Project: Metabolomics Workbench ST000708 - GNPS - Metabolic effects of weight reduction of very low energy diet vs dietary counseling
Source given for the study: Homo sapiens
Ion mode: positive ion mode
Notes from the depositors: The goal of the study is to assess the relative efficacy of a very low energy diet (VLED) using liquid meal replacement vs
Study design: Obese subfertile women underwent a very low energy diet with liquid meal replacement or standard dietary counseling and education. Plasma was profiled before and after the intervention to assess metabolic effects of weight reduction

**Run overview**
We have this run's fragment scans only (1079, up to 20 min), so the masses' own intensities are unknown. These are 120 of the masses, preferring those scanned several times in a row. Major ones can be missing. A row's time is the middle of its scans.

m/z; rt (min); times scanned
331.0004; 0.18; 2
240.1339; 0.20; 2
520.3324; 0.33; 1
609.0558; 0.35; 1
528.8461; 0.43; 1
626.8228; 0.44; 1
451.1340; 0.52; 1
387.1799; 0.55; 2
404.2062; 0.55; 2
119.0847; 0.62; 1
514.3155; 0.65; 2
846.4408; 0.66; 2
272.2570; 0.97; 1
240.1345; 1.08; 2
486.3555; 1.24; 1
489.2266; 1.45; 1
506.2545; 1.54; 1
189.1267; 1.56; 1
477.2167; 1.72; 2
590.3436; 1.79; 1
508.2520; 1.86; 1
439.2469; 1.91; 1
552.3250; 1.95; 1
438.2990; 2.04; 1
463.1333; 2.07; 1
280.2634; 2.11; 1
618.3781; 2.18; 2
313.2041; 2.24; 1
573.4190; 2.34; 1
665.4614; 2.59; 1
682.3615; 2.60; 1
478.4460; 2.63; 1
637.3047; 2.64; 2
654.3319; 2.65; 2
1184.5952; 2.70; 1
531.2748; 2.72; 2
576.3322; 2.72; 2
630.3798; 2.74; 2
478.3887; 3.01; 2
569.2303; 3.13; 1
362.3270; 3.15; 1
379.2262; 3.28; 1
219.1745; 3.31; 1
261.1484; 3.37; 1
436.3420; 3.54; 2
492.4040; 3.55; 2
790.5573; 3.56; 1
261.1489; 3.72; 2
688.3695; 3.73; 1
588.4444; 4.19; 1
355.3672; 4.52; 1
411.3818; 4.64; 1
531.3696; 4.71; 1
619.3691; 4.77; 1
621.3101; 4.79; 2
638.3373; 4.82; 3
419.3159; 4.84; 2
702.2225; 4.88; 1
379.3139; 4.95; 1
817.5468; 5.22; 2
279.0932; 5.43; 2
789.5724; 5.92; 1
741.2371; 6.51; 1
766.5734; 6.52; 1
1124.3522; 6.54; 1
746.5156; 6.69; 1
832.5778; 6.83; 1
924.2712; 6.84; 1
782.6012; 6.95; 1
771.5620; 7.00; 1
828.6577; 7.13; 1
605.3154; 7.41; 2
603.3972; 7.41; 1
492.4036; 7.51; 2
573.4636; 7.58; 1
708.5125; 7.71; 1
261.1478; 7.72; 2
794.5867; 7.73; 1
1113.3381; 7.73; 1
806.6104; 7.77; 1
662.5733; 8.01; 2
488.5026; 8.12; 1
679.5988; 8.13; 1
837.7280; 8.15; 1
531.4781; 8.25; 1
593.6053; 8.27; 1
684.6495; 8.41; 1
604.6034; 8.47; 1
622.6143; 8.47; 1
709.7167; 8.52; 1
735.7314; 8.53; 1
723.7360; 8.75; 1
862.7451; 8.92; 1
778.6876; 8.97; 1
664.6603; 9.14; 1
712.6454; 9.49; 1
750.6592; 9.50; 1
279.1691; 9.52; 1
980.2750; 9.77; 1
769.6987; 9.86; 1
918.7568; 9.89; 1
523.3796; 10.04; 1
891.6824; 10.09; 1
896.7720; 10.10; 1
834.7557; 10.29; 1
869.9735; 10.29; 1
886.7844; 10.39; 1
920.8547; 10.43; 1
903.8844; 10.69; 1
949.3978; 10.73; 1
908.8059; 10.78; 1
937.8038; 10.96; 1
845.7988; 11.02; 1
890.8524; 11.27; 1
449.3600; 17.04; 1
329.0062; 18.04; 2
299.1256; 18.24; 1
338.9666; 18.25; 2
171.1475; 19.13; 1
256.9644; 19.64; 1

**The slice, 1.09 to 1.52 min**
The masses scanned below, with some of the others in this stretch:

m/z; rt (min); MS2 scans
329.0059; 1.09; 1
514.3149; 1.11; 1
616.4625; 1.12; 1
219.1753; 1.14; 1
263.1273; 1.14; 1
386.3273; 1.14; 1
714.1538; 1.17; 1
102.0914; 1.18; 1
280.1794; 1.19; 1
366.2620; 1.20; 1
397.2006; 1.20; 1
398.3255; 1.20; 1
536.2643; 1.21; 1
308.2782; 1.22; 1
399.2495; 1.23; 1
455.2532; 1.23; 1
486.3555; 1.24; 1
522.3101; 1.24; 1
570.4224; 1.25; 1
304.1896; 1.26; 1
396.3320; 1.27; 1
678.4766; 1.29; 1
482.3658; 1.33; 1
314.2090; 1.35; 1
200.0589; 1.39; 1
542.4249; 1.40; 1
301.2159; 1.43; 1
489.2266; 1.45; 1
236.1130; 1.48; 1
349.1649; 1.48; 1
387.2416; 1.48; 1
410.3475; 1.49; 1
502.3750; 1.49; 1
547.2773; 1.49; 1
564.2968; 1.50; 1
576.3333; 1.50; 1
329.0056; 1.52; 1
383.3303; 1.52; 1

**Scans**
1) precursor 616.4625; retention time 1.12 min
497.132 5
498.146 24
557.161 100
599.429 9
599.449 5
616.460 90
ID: Composition C30H66NO11+; not identified further. This scan alone may not settle the call.

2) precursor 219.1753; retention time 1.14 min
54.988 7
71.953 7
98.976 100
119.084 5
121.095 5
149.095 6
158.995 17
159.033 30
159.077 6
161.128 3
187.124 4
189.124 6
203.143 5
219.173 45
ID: Tentative composition C15H23O+. The call may need more than this one scan. Some main peaks are unassigned, so the spectrum may be mixed.

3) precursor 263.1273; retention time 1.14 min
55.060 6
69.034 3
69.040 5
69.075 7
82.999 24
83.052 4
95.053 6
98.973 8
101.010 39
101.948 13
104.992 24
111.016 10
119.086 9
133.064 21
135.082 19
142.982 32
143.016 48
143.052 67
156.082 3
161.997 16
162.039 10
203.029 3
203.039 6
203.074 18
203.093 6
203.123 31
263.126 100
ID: Tentative composition C15H19O4+. The call may need more than this one scan. Some main peaks are unassigned, so the spectrum may be mixed.

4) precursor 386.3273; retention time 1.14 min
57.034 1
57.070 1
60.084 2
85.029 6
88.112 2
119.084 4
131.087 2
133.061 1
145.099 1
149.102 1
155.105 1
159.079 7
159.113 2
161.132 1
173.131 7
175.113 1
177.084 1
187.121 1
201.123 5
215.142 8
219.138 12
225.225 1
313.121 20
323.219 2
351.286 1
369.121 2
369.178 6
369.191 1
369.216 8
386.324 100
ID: Low-mass fragments fit 173.131 C13H17+, 161.132 C12H17+, 119.084 C9H11+, 88.112 C5H14N+, 85.029 C4H5O2+, 57.070 C4H9+. No confident formula. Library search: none.

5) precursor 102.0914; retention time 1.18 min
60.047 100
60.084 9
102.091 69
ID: Tentative composition C5H12NO+.

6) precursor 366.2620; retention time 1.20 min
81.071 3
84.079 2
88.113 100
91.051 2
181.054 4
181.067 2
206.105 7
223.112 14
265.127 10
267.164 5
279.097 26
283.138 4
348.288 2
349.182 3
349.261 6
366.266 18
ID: Tentative composition C21H36NO4+. This scan alone may not settle the call.

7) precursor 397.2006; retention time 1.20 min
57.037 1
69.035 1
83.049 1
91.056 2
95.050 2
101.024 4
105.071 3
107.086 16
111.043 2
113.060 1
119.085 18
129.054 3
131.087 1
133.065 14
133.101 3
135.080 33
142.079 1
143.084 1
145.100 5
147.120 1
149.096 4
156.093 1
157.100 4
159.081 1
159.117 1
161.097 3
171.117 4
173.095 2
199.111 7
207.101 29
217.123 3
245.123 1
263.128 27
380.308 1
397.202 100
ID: Tentative composition C24H29O5+. Estimated probability 0.58.
Candidates for C24H30O6 [M+H-H2O]+, with the chance of each:
  10% Dimethyldibenzylidene sorbitol, Cc1ccc(C2OC3COC(c4ccc(C)c(C)c4)OC3C(C(O)CO)O2)cc1C
  3% Cc1cc(C)cc(C2OC3COC(c4cc(C)cc(C)c4)OC3C(C(O)CO)O2)c1
  87% something else
Peak assignments:
  m/z 397.202 precursor
  m/z 263.128 C15H19O4+ loss of C9H10O
  m/z 217.123 C14H17O2+ loss of C10H12O3
  m/z 207.101 C12H15O3+ loss of C12H14O2
  m/z 199.111 C14H15O+ loss of C10H14O4
  m/z 173.095 C12H13O+
  m/z 171.117 C13H15+
  m/z 161.097 C11H13O+
  m/z 157.100 C12H13+
  m/z 149.096 C10H13O+
  m/z 145.100 C11H13+
  m/z 135.080 C9H11O+
  m/z 133.101 C10H13+
  m/z 133.065 C9H9O+
  m/z 129.054 C6H9O3+
  m/z 119.085 C9H11+
  m/z 111.043 C6H7O2+
  m/z 107.086 C8H11+
  m/z 101.024 C4H5O3+
  m/z 95.050 C6H7O+
  m/z 83.049 C5H7O+

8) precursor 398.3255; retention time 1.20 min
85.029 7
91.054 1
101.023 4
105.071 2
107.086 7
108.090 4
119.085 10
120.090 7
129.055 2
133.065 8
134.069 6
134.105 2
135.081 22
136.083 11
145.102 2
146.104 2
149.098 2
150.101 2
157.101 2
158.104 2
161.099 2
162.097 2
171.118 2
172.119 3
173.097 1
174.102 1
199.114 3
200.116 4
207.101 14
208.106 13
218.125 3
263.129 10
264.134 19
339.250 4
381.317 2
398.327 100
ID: Tentative composition C23H44NO4+.

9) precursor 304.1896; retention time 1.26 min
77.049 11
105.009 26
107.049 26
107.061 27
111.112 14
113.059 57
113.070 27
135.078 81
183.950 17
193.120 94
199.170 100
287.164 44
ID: Low-mass fragments fit 113.070 C5H9N2O+, 107.049 C7H7O+. No confident formula. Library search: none.

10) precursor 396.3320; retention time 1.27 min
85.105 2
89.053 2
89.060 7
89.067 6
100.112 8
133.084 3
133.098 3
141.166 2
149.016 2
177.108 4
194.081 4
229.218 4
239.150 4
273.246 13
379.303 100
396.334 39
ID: Tentative composition C20H46NO6+. The call may need more than this one scan. Estimated probability 0.56.
Candidates for C20H42O6 [M+NH4]+, with the chance of each:
  30% 2-[2-[2-[2-(2-decoxyethoxy)ethoxy]ethoxy]ethoxy]ethanol, CCCCCCCCCCOCCOCCOCCOCCOCCO
  3% CCCCC(C)CCCCOCCOCCOCCOCCOCCO
  67% something else
Peak assignments:
  m/z 396.334 precursor
  m/z 379.303 C20H43O6+ loss of NH3
  m/z 239.150 C10H23O6+ loss of C10H23N
  m/z 89.060 C4H9O2+

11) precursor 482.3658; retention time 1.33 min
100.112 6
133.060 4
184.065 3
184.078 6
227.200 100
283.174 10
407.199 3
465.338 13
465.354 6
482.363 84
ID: Neutral losses: NH3 to 465.338. Low-mass fragments fit 100.112 C6H14N+. Ranked ion formulas (unconfirmed): C28H52NO3S+, score 0.43. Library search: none.

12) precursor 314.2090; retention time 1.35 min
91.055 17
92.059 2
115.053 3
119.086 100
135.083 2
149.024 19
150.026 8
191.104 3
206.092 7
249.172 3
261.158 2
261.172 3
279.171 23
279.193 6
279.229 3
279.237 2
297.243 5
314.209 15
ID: Neutral losses: H2O + NH3 to 279.171. Low-mass fragments fit 119.086 C9H11+, 91.055 C7H7+. No confident formula. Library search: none.

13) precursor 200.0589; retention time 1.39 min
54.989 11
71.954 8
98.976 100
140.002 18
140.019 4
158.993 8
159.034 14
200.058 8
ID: Probably not a sample metabolite as such: calcium adduct ion, CaC7H14NO3+. Estimated probability 0.58.

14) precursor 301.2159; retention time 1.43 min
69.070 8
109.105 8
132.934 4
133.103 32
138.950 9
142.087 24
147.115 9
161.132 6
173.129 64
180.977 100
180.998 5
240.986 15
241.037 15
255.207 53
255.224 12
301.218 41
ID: Tentative composition C20H29O2+. This scan alone may not settle the call. Some main peaks are unassigned, so the spectrum may be mixed.

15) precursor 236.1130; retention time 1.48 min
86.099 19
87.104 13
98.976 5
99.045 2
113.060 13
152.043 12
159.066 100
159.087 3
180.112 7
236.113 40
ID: Composition C9H18NO6+; not identified further. This scan alone may not settle the call.

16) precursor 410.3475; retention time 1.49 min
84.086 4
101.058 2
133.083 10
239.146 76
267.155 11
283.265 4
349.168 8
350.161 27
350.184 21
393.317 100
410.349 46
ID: Ranked ion formulas (unconfirmed): C25H48NOS+, score 0.09. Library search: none.

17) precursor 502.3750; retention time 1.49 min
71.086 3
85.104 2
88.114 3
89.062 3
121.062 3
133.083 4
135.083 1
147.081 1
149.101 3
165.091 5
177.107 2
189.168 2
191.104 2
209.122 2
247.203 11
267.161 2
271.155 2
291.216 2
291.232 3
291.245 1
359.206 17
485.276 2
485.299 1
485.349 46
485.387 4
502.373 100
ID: Neutral losses: NH3 to 485.349. Low-mass fragments fit 71.086 C5H11+. No confident formula. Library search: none.

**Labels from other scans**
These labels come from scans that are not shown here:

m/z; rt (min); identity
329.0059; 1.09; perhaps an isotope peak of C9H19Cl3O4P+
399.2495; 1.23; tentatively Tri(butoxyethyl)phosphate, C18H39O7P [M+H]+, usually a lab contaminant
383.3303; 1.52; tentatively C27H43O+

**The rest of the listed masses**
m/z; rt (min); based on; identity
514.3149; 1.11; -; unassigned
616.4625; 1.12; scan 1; probably C30H66NO11+
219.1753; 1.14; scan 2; tentatively C15H23O+ (the spectrum may be mixed)
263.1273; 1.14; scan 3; tentatively C15H19O4+ (the spectrum may be mixed)
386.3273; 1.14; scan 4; unassigned
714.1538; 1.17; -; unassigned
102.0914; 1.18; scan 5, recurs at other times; tentatively C5H12NO+ (perhaps background, or a peak's tail)
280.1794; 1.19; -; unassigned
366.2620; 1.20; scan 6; tentatively C21H36NO4+
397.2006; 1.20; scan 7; tentatively C24H29O5+
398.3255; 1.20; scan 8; tentatively C23H44NO4+
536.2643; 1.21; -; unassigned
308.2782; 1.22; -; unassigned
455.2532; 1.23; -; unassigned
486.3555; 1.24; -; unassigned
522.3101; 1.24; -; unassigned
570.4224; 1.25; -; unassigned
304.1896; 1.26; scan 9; unassigned
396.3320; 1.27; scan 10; tentatively C20H46NO6+
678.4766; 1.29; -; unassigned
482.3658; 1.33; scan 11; unassigned
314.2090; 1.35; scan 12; unassigned
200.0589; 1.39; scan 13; probably a calcium adduct ion
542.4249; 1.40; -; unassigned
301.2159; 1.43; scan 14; tentatively C20H29O2+ (the spectrum may be mixed)
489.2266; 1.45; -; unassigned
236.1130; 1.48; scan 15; probably C9H18NO6+
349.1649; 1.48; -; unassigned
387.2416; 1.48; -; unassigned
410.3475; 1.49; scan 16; unassigned
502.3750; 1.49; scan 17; unassigned
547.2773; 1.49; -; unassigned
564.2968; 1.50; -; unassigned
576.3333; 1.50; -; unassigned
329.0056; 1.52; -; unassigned